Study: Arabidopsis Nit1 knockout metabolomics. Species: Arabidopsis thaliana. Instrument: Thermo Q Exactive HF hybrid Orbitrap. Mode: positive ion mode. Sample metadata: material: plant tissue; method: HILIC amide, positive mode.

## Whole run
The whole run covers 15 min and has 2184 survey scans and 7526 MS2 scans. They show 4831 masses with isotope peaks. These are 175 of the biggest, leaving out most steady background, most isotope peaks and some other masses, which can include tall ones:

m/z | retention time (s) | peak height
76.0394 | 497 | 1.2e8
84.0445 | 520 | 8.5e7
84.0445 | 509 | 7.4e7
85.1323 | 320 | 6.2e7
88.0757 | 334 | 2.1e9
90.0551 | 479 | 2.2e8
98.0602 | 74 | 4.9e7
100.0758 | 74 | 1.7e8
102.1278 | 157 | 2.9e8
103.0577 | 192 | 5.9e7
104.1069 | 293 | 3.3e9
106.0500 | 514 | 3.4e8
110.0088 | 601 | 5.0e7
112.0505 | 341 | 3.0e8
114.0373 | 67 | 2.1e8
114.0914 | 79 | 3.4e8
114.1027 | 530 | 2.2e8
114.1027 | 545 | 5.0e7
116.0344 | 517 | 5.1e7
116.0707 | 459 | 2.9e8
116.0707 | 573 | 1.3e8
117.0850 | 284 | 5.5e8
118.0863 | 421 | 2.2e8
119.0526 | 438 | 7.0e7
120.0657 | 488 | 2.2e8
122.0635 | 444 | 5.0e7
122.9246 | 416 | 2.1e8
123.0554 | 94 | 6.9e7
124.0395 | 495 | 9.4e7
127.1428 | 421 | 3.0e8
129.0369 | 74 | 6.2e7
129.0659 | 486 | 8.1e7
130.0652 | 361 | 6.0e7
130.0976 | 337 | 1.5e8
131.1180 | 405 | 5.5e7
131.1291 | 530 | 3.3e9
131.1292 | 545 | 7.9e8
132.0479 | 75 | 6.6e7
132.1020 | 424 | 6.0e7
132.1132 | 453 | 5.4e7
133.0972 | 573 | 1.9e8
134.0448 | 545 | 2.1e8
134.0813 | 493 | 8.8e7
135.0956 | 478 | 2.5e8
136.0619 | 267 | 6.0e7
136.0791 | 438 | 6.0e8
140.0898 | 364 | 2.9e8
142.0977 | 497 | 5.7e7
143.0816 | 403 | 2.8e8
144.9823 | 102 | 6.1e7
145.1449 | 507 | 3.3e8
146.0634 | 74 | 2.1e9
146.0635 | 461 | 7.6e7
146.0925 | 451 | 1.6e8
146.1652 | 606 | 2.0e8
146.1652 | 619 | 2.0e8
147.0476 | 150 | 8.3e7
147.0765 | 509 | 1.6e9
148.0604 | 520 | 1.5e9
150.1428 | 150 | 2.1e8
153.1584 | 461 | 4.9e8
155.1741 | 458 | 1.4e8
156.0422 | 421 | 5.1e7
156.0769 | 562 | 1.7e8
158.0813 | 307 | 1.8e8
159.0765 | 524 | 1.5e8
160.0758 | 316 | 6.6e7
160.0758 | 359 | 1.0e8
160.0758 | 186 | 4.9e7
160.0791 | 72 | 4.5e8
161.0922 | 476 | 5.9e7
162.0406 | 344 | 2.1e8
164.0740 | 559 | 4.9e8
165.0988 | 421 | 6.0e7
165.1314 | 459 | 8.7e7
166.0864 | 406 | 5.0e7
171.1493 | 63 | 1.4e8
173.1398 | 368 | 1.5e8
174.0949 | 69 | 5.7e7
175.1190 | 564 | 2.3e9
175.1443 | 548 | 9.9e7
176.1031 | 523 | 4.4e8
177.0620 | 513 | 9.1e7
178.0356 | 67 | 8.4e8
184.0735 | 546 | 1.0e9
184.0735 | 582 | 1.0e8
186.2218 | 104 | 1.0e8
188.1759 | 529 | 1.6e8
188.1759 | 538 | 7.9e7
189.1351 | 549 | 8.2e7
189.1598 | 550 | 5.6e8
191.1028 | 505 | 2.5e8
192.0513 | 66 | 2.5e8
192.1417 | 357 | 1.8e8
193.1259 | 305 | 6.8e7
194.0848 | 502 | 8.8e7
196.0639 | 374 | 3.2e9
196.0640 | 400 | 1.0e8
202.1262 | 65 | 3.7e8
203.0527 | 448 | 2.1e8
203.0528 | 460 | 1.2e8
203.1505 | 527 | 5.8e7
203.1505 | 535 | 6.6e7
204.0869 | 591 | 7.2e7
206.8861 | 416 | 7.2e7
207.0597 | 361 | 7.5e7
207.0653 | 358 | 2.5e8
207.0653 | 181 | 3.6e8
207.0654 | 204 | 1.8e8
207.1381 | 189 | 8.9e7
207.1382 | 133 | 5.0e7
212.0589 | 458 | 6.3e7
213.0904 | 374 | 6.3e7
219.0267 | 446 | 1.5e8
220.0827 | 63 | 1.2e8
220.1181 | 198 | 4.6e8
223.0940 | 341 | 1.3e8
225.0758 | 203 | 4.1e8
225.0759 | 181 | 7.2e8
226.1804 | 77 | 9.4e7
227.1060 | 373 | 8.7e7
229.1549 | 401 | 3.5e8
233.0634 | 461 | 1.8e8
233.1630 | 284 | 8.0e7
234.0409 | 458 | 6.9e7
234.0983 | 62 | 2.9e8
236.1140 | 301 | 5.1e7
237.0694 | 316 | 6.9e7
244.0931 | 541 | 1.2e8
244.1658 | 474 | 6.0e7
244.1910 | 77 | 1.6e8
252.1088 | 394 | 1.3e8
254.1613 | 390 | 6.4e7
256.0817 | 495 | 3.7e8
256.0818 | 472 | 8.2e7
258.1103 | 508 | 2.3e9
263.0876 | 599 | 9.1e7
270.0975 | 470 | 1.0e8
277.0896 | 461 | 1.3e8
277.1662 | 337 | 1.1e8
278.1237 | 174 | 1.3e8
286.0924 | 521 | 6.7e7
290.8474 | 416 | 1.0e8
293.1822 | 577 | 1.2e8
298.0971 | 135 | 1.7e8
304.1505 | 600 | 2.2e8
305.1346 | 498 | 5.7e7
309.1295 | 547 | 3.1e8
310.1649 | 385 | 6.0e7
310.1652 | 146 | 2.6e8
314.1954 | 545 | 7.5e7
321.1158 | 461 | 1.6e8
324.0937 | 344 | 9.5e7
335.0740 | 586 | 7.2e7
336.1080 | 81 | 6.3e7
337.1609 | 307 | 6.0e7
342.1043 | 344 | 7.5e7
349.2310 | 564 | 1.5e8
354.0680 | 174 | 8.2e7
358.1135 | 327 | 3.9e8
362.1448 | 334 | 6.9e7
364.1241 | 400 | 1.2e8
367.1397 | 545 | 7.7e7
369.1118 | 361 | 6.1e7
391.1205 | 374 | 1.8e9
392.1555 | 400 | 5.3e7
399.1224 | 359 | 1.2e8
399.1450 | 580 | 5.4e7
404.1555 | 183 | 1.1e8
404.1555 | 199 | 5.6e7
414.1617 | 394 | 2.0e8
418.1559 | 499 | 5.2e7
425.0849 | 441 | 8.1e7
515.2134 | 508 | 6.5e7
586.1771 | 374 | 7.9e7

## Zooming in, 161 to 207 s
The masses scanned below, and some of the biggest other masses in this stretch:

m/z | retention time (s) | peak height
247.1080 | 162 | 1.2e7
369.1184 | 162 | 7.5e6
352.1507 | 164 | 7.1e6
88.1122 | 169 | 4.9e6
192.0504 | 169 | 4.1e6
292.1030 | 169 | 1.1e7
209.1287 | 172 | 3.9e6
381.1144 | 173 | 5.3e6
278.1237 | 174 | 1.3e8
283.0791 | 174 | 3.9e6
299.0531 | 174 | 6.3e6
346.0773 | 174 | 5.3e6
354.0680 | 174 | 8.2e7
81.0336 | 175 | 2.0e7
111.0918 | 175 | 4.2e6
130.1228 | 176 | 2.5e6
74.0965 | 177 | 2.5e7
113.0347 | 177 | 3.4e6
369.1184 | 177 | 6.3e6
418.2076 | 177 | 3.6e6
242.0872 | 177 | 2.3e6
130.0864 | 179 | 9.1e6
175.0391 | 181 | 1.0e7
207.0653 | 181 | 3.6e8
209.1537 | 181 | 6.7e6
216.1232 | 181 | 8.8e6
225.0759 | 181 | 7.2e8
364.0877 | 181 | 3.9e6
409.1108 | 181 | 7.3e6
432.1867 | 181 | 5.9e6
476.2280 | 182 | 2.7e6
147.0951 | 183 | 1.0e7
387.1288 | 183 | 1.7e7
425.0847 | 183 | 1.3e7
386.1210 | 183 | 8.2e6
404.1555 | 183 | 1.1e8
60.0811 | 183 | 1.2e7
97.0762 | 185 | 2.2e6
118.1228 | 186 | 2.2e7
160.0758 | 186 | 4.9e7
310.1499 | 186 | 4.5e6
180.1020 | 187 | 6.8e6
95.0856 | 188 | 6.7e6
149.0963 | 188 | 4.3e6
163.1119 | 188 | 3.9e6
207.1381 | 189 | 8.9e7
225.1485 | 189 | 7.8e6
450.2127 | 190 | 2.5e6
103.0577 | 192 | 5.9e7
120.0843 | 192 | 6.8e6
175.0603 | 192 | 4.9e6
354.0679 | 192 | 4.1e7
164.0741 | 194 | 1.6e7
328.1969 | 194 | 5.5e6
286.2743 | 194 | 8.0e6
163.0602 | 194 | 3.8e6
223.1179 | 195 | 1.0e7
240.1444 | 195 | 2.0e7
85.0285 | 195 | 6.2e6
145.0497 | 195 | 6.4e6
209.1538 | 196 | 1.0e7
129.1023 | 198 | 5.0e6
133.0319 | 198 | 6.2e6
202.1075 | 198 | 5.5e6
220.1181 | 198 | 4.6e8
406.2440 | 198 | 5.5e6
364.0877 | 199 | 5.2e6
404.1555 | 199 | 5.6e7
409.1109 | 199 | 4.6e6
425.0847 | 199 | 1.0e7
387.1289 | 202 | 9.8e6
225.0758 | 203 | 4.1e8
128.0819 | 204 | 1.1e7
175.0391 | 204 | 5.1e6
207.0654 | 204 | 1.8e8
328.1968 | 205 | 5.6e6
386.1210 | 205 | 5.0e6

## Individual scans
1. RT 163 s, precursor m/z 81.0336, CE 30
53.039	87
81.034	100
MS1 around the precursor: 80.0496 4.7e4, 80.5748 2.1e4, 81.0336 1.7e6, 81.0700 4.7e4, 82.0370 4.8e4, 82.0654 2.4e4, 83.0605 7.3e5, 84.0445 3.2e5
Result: Ion formula C5H5O+; adduct and structure open.
Fragment ions:
  m/z 53.039 C4H5+ (CO lost)
  m/z 81.034 precursor

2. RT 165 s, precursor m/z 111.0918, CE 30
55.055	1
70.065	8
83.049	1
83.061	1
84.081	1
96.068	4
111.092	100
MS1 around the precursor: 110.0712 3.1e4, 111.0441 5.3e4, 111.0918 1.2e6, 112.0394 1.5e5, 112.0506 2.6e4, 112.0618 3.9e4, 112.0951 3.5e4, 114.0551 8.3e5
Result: Ion formula C6H11N2+; adduct and structure open.
Fragment ions:
  m/z 55.055 C4H7+ (C2H4N2 lost)
  m/z 70.065 C4H8N+ (C2H3N lost)
  m/z 83.061 C4H7N2+ (C2H4 lost)
  m/z 84.081 C5H10N+ (HCN lost)
  m/z 111.092 precursor

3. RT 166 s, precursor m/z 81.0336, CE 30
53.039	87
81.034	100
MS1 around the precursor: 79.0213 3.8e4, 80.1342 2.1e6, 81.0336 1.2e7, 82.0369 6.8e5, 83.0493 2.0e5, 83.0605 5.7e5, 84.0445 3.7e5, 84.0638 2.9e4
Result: Ion formula C5H5O+; adduct and structure open.
Fragment ions:
  m/z 53.039 C4H5+ (CO lost)
  m/z 81.034 precursor

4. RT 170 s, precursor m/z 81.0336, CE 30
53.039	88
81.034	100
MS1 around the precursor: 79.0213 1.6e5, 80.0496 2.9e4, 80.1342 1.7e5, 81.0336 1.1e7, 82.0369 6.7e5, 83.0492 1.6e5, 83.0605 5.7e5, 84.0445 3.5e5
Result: Ion formula C5H5O+; adduct and structure open.
Fragment ions:
  m/z 53.039 C4H5+ (CO lost)
  m/z 81.034 precursor

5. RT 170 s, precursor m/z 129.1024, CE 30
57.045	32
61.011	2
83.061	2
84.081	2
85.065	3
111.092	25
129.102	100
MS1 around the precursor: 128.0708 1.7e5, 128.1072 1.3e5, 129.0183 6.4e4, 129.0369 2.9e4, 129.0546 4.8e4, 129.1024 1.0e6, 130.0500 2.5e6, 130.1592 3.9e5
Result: Ion formula C6H13N2O+; adduct and structure open.
Fragment ions:
  m/z 57.045 C2H5N2+ (C4H8O lost)
  m/z 83.061 C4H7N2+ (C2H6O lost)
  m/z 84.081 C5H10N+ (CH3NO lost)
  m/z 85.065 C5H9O+ (CH4N2 lost)
  m/z 111.092 C6H11N2+ (H2O lost)
  m/z 129.102 precursor

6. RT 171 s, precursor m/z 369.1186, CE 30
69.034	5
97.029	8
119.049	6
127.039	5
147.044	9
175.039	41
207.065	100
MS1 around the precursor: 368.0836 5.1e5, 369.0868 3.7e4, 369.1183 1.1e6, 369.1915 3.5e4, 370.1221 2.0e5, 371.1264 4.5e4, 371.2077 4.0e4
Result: Ion formula C17H21O9+; adduct and structure open.
Fragment ions:
  m/z 69.034 C4H5O+
  m/z 97.029 C5H5O2+
  m/z 119.049 C8H7O+
  m/z 127.039 C6H7O3+
  m/z 147.044 C9H7O2+
  m/z 175.039 C10H7O3+
  m/z 207.065 C11H11O4+

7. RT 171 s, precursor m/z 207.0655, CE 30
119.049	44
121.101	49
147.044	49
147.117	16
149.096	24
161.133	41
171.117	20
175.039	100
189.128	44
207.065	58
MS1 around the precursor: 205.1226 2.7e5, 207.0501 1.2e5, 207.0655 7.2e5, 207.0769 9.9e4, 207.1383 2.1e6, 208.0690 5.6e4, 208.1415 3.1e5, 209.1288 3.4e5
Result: Ion formula C11H11O4+; adduct and structure open. May be an in-source fragment.
Fragment ions:
  m/z 119.049 C8H7O+ (C3H4O3 lost)
  m/z 147.044 C9H7O2+ (C2H4O2 lost)
  m/z 175.039 C10H7O3+ (CH4O lost)
  m/z 207.065 precursor

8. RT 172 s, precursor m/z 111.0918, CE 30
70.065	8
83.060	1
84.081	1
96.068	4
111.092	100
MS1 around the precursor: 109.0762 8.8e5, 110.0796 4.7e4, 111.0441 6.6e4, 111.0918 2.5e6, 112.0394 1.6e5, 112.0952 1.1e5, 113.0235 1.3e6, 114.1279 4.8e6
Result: Ion formula C6H11N2+; adduct and structure open.
Fragment ions:
  m/z 70.065 C4H8N+ (C2H3N lost)
  m/z 83.060 C4H7N2+ (C2H4 lost)
  m/z 84.081 C5H10N+ (HCN lost)
  m/z 111.092 precursor

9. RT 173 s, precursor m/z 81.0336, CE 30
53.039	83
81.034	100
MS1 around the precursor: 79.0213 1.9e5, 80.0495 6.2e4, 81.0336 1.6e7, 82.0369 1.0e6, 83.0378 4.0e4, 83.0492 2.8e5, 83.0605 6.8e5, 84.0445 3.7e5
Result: Ion formula C5H5O+; adduct and structure open.
Fragment ions:
  m/z 53.039 C4H5+ (CO lost)
  m/z 81.034 precursor

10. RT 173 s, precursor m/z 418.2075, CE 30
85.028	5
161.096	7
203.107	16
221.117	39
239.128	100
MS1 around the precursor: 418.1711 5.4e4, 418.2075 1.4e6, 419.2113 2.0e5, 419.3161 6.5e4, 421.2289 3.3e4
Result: Ion C19H32NO9+, likely [M+NH4]+ of C19H28O9; structure open.
Candidates for C19H28O9 [M+NH4]+, with the chance of each:
  CC(=O)C=CC12OC1(C)C(=O)C(OC1OC(CO)C(O)C(O)C1O)CC2(C)C (21%)
  Hexose +, CC1=CC(=O)CC(C)(C)C1(O)C=CC(=O)COC1OC(CO)C(O)C(O)C1O (8%)
  CC(=O)C=CC12OC1(C)C(OC1OC(CO)C(O)C(O)C1O)C(=O)CC2(C)C (in silico) (6%)
  none of these (65%)
Fragment ions:
  m/z 85.028 C4H5O2+
  m/z 161.096 C11H13O+
  m/z 203.107 C13H15O2+
  m/z 221.117 C13H17O3+
  m/z 239.128 C13H19O4+

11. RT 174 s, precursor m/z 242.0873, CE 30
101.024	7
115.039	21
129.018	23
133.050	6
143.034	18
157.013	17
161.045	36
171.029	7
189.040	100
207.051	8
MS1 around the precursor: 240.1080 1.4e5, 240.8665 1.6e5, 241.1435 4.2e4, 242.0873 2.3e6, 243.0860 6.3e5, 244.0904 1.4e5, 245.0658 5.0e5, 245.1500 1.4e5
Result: Ion C7H16NO8+, likely [M+NH4]+ of C7H12O8; structure open.
Candidates for C7H12O8 [M+NH4]+, with the chance of each:
  2,3,5-trihydroxy-4-methoxyhexanedioic acid, COC(C(O)C(=O)O)C(O)C(O)C(=O)O (7%)
  3,4,5,6-tetrahydroxy-4-methoxyoxane-2-carboxylic acid, COC1(O)C(O)C(O)OC(C(=O)O)C1O (4%)
  3,4,5,6-tetrahydroxy-3-methoxyoxane-2-carboxylic acid, COC1(O)C(C(=O)O)OC(O)C(O)C1O (4%)
  2,3,4-trihydroxy-5-methoxyhexanedioic acid, COC(C(=O)O)C(O)C(O)C(O)C(=O)O (in silico) (3%)
  none of these (82%)
Fragment ions:
  m/z 101.024 C4H5O3+
  m/z 115.039 C5H7O3+
  m/z 129.018 C5H5O4+
  m/z 133.050 C5H9O4+
  m/z 143.034 C6H7O4+
  m/z 157.013 C6H5O5+
  m/z 161.045 C6H9O5+
  m/z 171.029 C7H7O5+
  m/z 189.040 C7H9O6+ (2 H2O + NH3 lost)
  m/z 207.051 C7H11O7+ (H2O + NH3 lost)

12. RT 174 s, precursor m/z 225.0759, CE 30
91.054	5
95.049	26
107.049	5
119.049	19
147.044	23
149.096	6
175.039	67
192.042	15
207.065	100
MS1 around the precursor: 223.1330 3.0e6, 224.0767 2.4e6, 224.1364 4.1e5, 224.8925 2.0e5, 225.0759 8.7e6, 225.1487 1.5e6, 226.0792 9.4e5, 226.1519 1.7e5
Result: [M+H]+ of C11H12O5. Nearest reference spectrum Sinapic acid, COc1cc(C=CC(=O)O)cc(OC)c1O; the fit is partial, so an isomer is as likely. (Phenylpropanoids and polyketides > Cinnamic acids and derivatives).
Fragment ions:
  m/z 91.054 C7H7+
  m/z 95.049 C6H7O+
  m/z 119.049 C8H7O+
  m/z 147.044 C9H7O2+ (C2H6O3 lost)
  m/z 175.039 C10H7O3+
  m/z 192.042 C10H8O4+•
  m/z 207.065 C11H11O4+ (H2O lost)

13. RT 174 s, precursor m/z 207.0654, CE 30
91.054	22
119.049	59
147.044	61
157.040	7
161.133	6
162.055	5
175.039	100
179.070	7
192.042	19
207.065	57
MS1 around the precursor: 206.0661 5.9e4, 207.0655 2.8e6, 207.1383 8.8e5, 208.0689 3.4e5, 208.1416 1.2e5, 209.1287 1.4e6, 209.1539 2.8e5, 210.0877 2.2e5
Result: Appears at about the same time as scan 12, and the two masses fit one molecule, C11H12O5, as [M+H]+ there and [M+H-H2O]+ here. That would make the ion C11H11O4+.
Fragment ions:
  m/z 91.054 C7H7+
  m/z 119.049 C8H7O+ (C3H4O3 lost)
  m/z 147.044 C9H7O2+ (C2H4O2 lost)
  m/z 175.039 C10H7O3+ (CH4O lost)
  m/z 179.070 C10H11O3+ (CO lost)
  m/z 192.042 C10H8O4+•
  m/z 207.065 precursor

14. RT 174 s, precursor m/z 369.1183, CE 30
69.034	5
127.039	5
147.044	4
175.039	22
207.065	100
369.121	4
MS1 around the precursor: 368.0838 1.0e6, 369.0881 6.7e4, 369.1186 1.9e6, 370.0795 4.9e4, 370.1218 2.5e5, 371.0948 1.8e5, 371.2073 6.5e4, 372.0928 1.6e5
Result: Ion formula C17H21O9+; adduct and structure open. Class: Cinnamic acids and derivatives.
Fragment ions:
  m/z 69.034 C4H5O+
  m/z 127.039 C6H7O3+
  m/z 147.044 C9H7O2+
  m/z 175.039 C10H7O3+
  m/z 207.065 C11H11O4+
  m/z 369.121 precursor

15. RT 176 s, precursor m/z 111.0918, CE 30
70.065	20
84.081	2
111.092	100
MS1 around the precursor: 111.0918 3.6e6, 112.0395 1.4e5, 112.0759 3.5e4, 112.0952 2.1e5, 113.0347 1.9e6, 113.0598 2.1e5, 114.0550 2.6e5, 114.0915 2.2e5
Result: Ion formula C6H11N2+; adduct and structure open. A better scan would help confirm this.
Fragment ions:
  m/z 70.065 C4H8N+ (C2H3N lost)
  m/z 84.081 C5H10N+ (HCN lost)
  m/z 111.092 precursor

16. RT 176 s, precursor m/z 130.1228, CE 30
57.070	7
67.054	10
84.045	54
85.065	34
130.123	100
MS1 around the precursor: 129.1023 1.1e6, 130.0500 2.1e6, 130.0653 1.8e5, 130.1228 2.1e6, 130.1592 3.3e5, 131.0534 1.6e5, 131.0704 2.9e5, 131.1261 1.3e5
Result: Tentative composition C7H16NO+. The spectrum may be mixed.

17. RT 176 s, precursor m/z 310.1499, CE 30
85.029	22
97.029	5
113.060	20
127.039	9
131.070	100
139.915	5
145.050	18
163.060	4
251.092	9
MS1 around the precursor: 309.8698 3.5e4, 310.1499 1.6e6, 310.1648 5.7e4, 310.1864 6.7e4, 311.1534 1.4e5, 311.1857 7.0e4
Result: Ion C12H24NO8+, likely [M+NH4]+ of C12H20O8; structure open.
Fragment ions:
  m/z 85.029 C4H5O2+
  m/z 97.029 C5H5O2+
  m/z 113.060 C6H9O2+
  m/z 127.039 C6H7O3+
  m/z 131.070 C6H11O3+
  m/z 145.050 C6H9O4+
  m/z 163.060 C6H11O5+

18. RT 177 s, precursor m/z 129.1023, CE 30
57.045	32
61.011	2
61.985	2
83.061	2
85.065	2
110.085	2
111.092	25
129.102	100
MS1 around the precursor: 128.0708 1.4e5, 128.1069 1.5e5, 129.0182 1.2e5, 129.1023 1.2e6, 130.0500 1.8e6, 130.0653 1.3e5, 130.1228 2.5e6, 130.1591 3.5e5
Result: Ion formula C6H13N2O+; adduct and structure open.
Fragment ions:
  m/z 57.045 C2H5N2+ (C4H8O lost)
  m/z 83.061 C4H7N2+ (C2H6O lost)
  m/z 85.065 C5H9O+ (CH4N2 lost)
  m/z 111.092 C6H11N2+ (H2O lost)
  m/z 129.102 precursor

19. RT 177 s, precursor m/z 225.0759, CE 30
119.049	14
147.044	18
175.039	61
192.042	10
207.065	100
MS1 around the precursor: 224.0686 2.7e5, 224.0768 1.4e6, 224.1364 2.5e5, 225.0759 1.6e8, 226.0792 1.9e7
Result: Putatively Sinapic acid (C11H12O5, [M+H]+): COc1cc(C=CC(=O)O)cc(OC)c1O Isomers are not excluded.
Fragment ions:
  m/z 119.049 C8H7O+
  m/z 147.044 C9H7O2+ coumaroyl acylium
  m/z 175.039 C10H7O3+
  m/z 207.065 C11H11O4+ (H2O lost)

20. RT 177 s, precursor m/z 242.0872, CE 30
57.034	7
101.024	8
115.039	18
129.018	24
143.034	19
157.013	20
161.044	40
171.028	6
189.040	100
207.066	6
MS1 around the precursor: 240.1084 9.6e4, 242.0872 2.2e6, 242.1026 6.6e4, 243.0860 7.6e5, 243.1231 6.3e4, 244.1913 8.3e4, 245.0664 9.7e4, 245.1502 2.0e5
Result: Ion C7H16NO8+, likely [M+NH4]+ of C7H12O8; structure open.
Candidates for C7H12O8 [M+NH4]+, with the chance of each:
  2,3,5-trihydroxy-4-methoxyhexanedioic acid, COC(C(O)C(=O)O)C(O)C(O)C(=O)O (7%)
  3,4,5,6-tetrahydroxy-4-methoxyoxane-2-carboxylic acid, COC1(O)C(O)C(O)OC(C(=O)O)C1O (4%)
  3,4,5,6-tetrahydroxy-3-methoxyoxane-2-carboxylic acid, COC1(O)C(C(=O)O)OC(O)C(O)C1O (4%)
  2,3,4-trihydroxy-5-methoxyhexanedioic acid, COC(C(=O)O)C(O)C(O)C(O)C(=O)O (in silico) (3%)
  none of these (82%)
Fragment ions:
  m/z 57.034 C3H5O+
  m/z 101.024 C4H5O3+
  m/z 115.039 C5H7O3+
  m/z 129.018 C5H5O4+
  m/z 143.034 C6H7O4+
  m/z 157.013 C6H5O5+
  m/z 161.044 C6H9O5+
  m/z 171.028 C7H7O5+
  m/z 189.040 C7H9O6+ (2 H2O + NH3 lost)

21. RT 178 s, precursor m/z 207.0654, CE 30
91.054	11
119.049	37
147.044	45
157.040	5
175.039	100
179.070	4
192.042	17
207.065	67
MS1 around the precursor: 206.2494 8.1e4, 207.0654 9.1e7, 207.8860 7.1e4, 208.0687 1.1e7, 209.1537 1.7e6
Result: Appears at about the same time as scan 19, and the two masses fit one molecule, C11H12O5, as [M+H]+ there and [M+H-H2O]+ here. The ion is then C11H11O4+.
Fragment ions:
  m/z 91.054 C7H7+
  m/z 119.049 C8H7O+ (C3H4O3 lost)
  m/z 147.044 C9H7O2+ (C2H4O2 lost)
  m/z 175.039 C10H7O3+ (CH4O lost)
  m/z 179.070 C10H11O3+ (CO lost)
  m/z 192.042 C10H8O4+•
  m/z 207.065 precursor

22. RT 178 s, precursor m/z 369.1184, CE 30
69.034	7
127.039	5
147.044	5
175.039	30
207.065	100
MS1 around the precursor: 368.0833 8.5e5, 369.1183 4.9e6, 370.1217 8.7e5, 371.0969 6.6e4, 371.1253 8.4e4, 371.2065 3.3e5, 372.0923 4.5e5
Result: Ion formula C17H21O9+; adduct and structure open. Class: Cinnamic acids and derivatives.
Fragment ions:
  m/z 69.034 C4H5O+
  m/z 127.039 C6H7O3+
  m/z 147.044 C9H7O2+
  m/z 175.039 C10H7O3+
  m/z 207.065 C11H11O4+

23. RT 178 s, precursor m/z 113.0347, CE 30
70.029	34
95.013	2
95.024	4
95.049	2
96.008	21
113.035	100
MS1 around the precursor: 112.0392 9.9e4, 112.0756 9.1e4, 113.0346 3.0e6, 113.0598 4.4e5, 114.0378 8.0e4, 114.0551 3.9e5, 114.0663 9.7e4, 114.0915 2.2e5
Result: Likely Uracil, O=c1cc[nH]c(=O)[nH]1 (C4H4N2O2, [M+H]+). Class: Diazines.
Candidates for C4H4N2O2 [M+H]+, with the chance of each:
  Uracil, O=c1cc[nH]c(=O)[nH]1 (81%)
  none of these (19%)
Fragment ions:
  m/z 70.029 C3H4NO+ (HNCO lost)
  m/z 95.024 C4H3N2O+ (H2O lost)
  m/z 96.008 C4H2NO2+ (NH3 lost)
  m/z 113.035 precursor

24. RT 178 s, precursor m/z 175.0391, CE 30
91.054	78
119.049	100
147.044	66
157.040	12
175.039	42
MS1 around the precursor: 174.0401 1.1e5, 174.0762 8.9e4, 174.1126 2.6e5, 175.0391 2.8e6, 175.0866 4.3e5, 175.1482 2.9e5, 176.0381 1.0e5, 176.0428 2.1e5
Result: Elutes with scan 19, which has this ion among its fragments, so it may be a piece broken off in the ion source. Going by this scan only: Ion formula C10H7O3+; adduct and structure open. May be an in-source fragment.
Fragment ions:
  m/z 91.054 C7H7+ (C3O3 lost)
  m/z 119.049 C8H7O+ (C2O2 lost)
  m/z 147.044 C9H7O2+ (CO lost)
  m/z 175.039 precursor

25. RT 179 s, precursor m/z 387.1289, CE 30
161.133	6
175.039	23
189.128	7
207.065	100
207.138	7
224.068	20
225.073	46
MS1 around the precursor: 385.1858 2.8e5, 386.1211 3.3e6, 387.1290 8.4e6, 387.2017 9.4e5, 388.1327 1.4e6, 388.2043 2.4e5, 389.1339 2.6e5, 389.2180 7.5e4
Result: [M+H]+ of C17H22O10; a weak lead is Sinapoylhexoside, COc1cc(C=CC(=O)OC2OC(CO)C(O)C(O)C2O)cc(OC)c1O or something close to it.
Candidates for C17H22O10 [M+H]+, with the chance of each:
  Sinapoylhexoside, COc1cc(C=CC(=O)OC2OC(CO)C(O)C(O)C2O)cc(OC)c1O (25%)
  Sinapic acid O-glucoside, COc1cc(C=CC(=O)O)cc(OC)c1OC1OC(CO)C(O)C(O)C1O (5%)
  none of these (70%)
Fragment ions:
  m/z 161.133 C12H17+
  m/z 175.039 C10H7O3+
  m/z 189.128 C13H17O+
  m/z 207.065 C11H11O4+
  m/z 207.138 C13H19O2+
  m/z 224.068 C11H12O5+•

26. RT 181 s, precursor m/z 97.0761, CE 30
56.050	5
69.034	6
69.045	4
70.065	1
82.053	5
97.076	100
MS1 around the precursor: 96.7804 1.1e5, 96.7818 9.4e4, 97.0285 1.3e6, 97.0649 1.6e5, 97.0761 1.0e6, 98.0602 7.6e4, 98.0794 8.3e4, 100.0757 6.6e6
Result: Ion formula C5H9N2+; adduct and structure open. The spectrum may be mixed.
Fragment ions:
  m/z 56.050 C3H6N+ (C2H3N lost)
  m/z 69.045 C3H5N2+ (C2H4 lost)
  m/z 70.065 C4H8N+ (HCN lost)
  m/z 97.076 precursor

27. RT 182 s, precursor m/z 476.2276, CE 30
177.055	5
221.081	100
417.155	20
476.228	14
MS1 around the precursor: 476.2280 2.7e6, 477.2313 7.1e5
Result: Tentative composition C25H34NO8+.
Fragment ions:
  m/z 177.055 C10H9O3+
  m/z 221.081 C12H13O4+
  m/z 417.155 C22H25O8+ (C3H9N lost)
  m/z 476.228 precursor

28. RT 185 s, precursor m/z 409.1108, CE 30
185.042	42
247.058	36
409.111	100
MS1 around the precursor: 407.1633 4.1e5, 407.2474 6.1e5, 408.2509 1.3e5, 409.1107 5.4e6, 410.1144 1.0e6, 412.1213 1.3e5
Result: Appears at about the same time as scan 25, and the two masses fit one molecule, C17H22O10, as [M+H]+ there and [M+Na]+ here. [M+Na]+ of C17H22O10; a weak lead is Sinapoylhexoside, COc1cc(C=CC(=O)OC2OC(CO)C(O)C(O)C2O)cc(OC)c1O or something close to it.
Candidates for C17H22O10 [M+Na]+, with the chance of each:
  Sinapoylhexoside, COc1cc(C=CC(=O)OC2OC(CO)C(O)C(O)C2O)cc(OC)c1O (13%)
  Sinapic acid O-glucoside, COc1cc(C=CC(=O)O)cc(OC)c1OC1OC(CO)C(O)C(O)C1O (7%)
  none of these (80%)
Fragment ions:
  m/z 185.042 C6H10NaO5+
  m/z 247.058 C11H12NaO5+
  m/z 409.111 precursor

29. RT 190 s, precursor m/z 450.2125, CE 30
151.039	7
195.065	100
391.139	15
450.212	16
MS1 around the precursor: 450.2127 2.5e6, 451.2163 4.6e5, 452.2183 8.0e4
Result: Ion C23H32NO8+, likely [M]+ of C23H32NO8; structure open. Class: Benzene and substituted derivatives.
Candidates for C23H32NO8 [M]+, with the chance of each:
  COc1cc(C(O)C(CO)Oc2ccc(C(=O)OCC[N+](C)(C)C)cc2OC)ccc1O (in silico) (20%)
  none of these (80%)
Fragment ions:
  m/z 151.039 C8H7O3+
  m/z 195.065 C10H11O4+
  m/z 391.139 C20H23O8+ (C3H9N lost)
  m/z 450.212 precursor

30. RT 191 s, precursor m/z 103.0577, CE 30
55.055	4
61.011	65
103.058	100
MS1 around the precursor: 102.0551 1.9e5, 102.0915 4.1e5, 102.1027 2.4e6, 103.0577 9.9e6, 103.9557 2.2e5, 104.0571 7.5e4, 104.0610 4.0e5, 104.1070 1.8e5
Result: Ion formula C5H11S+; adduct and structure open.
Candidates for C5H12OS [M+H-H2O]+, with the chance of each:
  4-methylsulanylbutan-2-ol, CSCCC(C)O (21%)
  4-(Methylthio)butanol, CSCCCCO (7%)
  none of these (72%)
Fragment ions:
  m/z 55.055 C4H7+ (CH4S lost)
  m/z 61.011 C2H5S+ (C3H6 lost)
  m/z 103.058 precursor

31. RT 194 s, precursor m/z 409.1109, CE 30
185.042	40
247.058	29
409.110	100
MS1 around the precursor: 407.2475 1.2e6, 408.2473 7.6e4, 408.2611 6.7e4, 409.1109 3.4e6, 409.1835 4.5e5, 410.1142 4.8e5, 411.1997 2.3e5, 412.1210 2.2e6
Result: [M+Na]+ of C17H22O10; a weak lead is Sinapoylhexoside, COc1cc(C=CC(=O)OC2OC(CO)C(O)C(O)C2O)cc(OC)c1O or something close to it.
Candidates for C17H22O10 [M+Na]+, with the chance of each:
  Sinapoylhexoside, COc1cc(C=CC(=O)OC2OC(CO)C(O)C(O)C2O)cc(OC)c1O (13%)
  Sinapic acid O-glucoside, COc1cc(C=CC(=O)O)cc(OC)c1OC1OC(CO)C(O)C(O)C1O (7%)
  none of these (80%)
Fragment ions:
  m/z 185.042 C6H10NaO5+
  m/z 247.058 C11H12NaO5+
  m/z 409.110 precursor

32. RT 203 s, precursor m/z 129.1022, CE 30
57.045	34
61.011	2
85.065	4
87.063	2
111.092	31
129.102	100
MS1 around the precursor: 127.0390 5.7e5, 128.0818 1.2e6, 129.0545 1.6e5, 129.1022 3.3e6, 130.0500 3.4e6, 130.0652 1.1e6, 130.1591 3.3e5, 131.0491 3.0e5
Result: Ion formula C6H13N2O+; adduct and structure open.
Fragment ions:
  m/z 57.045 C2H5N2+ (C4H8O lost)
  m/z 85.065 C5H9O+ (CH4N2 lost)
  m/z 111.092 C6H11N2+ (H2O lost)
  m/z 129.102 precursor

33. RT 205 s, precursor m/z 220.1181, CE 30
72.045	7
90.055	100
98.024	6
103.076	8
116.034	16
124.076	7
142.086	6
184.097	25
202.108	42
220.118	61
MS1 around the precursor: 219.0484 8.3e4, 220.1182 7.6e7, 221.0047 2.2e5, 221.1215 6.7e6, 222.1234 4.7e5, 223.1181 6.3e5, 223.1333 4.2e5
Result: Level 2: pantothenic acid | C9H17NO5 | [M+H]+ | CC(C)(CO)C(O)C(=O)NCCC(=O)O. Class: Organic oxygen compounds / Organooxygen compounds.
Fragment ions:
  m/z 72.045 C3H6NO+
  m/z 90.055 C3H8NO2+
  m/z 98.024 C4H4NO2+
  m/z 103.076 C5H11O2+
  m/z 116.034 C4H6NO3+
  m/z 124.076 C7H10NO+
  m/z 142.086 C7H12NO2+ (C2H6O3 lost)
  m/z 184.097 C9H14NO3+ (2 H2O lost)
  m/z 202.108 C9H16NO4+ (H2O lost)
  m/z 220.118 precursor

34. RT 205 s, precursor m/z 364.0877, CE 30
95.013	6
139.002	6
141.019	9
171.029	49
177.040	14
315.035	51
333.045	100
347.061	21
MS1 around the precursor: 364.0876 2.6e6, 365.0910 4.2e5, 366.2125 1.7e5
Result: Ion formula C13H18NO11+; adduct and structure open.
Fragment ions:
  m/z 95.013 C5H3O2+
  m/z 141.019 C6H5O4+
  m/z 171.029 C7H7O5+
  m/z 177.040 C6H9O6+
  m/z 315.035 C12H11O10+
  m/z 333.045 C12H13O11+ (CH5N lost)
  m/z 347.061 C13H15O11+ (NH3 lost)

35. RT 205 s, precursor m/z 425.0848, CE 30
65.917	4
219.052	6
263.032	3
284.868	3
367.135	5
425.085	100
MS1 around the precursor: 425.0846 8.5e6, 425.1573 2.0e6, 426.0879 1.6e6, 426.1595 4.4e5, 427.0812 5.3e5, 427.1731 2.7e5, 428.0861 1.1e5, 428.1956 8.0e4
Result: Comes out with scan 31, and the two masses fit one molecule, C17H22O10, as [M+Na]+ there and [M+K]+ here. So this ion is probably C17H22KO10+.

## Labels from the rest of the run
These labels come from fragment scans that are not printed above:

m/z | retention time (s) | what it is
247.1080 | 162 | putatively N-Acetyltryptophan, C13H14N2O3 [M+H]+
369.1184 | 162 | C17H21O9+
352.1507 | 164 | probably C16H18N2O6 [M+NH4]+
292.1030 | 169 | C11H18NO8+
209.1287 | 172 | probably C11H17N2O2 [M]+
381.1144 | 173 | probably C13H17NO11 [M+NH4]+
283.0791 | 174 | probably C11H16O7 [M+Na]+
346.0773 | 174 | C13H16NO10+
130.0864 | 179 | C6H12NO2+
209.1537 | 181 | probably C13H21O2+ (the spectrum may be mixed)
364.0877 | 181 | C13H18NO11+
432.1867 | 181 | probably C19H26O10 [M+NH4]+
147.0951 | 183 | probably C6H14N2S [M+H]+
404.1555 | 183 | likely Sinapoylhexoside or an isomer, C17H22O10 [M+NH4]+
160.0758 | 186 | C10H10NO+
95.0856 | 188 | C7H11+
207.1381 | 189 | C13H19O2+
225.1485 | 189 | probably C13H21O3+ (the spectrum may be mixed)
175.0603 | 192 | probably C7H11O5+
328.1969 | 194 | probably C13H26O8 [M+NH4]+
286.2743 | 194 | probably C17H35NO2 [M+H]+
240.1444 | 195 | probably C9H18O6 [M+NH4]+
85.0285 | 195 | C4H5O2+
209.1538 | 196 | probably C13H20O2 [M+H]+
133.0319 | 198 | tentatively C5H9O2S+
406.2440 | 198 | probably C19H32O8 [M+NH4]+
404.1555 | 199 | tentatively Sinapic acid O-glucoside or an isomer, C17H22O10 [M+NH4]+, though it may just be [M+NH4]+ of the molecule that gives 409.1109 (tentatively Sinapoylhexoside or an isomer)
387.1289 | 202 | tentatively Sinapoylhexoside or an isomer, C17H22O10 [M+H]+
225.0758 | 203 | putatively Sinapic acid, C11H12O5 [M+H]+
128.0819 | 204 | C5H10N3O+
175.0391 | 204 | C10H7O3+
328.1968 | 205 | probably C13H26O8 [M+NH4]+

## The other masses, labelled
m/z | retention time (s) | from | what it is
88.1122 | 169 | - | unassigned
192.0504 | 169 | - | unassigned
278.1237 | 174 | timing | probably [M+NH4]+ of the molecule that gives 283.0791 (C11H16O7)
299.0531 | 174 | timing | probably [M+K]+ of the molecule that gives 283.0791 (C11H16O7)
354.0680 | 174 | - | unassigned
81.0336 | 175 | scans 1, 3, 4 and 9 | C5H5O+
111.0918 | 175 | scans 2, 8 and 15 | C6H11N2+
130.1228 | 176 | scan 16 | tentatively C7H16NO+ (the spectrum may be mixed)
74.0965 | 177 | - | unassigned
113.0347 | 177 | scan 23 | likely Uracil, C4H4N2O2 [M+H]+
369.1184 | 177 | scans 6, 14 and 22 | C17H21O9+
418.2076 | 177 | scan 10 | probably C19H28O9 [M+NH4]+
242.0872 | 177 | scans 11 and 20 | probably C7H12O8 [M+NH4]+
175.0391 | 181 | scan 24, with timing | C10H7O3+, probably an in-source fragment of the molecule that gives 225.0759 (putatively Sinapic acid)
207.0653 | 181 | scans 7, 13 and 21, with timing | probably [M+H-H2O]+ of the molecule that gives 225.0759 (putatively Sinapic acid)
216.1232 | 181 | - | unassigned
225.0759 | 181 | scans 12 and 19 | putatively Sinapic acid, C11H12O5 [M+H]+
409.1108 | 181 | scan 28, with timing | probably [M+Na]+ of the molecule that gives 404.1555 (likely Sinapoylhexoside or an isomer)
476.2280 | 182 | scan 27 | tentatively C25H34NO8+
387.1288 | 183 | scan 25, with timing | probably [M+H]+ of the molecule that gives 404.1555 (likely Sinapoylhexoside or an isomer)
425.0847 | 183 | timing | probably [M+K]+ of the molecule that gives 404.1555 (likely Sinapoylhexoside or an isomer)
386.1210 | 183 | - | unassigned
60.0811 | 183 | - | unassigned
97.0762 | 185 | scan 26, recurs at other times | C5H9N2+ (the spectrum may be mixed) (perhaps background, or a peak's tail)
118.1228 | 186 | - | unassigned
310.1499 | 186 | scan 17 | probably C12H20O8 [M+NH4]+
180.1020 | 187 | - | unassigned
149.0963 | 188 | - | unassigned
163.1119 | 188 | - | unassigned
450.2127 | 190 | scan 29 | probably C23H32NO8 [M]+
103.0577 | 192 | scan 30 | C5H11S+
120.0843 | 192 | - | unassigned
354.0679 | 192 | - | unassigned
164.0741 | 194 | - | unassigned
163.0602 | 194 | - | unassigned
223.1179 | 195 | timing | probably [M+H]+ of the molecule that gives 240.1444 (C9H18O6)
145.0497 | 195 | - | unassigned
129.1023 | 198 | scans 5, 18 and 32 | C6H13N2O+
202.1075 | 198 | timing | probably [M+H-H2O]+ of the molecule that gives 220.1181 (putatively pantothenic acid)
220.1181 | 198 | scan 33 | putatively pantothenic acid, C9H17NO5 [M+H]+
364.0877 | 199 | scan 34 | C13H18NO11+
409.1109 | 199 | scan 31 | tentatively Sinapoylhexoside or an isomer, C17H22O10 [M+Na]+
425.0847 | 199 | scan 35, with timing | probably [M+K]+ of the molecule that gives 409.1109 (tentatively Sinapoylhexoside or an isomer)
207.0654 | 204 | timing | probably [M+H-H2O]+ of the molecule that gives 225.0758 (putatively Sinapic acid)
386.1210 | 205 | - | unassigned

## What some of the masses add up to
- At 174 s, 3 masses probably come from one molecule, C11H16O7: 283.0791 [M+Na]+, 278.1237 [M+NH4]+ and 299.0531 [M+K]+.
- At 181 s, 3 masses probably come from one molecule, putatively Sinapic acid (C11H12O5): 225.0759 [M+H]+, 207.0653 [M+H-H2O]+ and 175.0391 fragment.
- At 183 s, 4 masses probably come from one molecule, likely Sinapoylhexoside or an isomer (C17H22O10): 404.1555 [M+NH4]+, 387.1288 [M+H]+, 409.1108 [M+Na]+ and 425.0847 [M+K]+.
- At 195 s, 2 masses probably come from one molecule, C9H18O6: 240.1444 [M+NH4]+ and 223.1179 [M+H]+.
- At 198 s, 2 masses probably come from one molecule, putatively pantothenic acid (C9H17NO5): 220.1181 [M+H]+ and 202.1075 [M+H-H2O]+.
- At 199 s, 2 masses probably come from one molecule, tentatively Sinapoylhexoside or an isomer (C17H22O10): 409.1109 [M+Na]+ and 425.0847 [M+K]+.
- At 203 s, 2 masses probably come from one molecule, putatively Sinapic acid (C11H12O5): 225.0758 [M+H]+ and 207.0654 [M+H-H2O]+.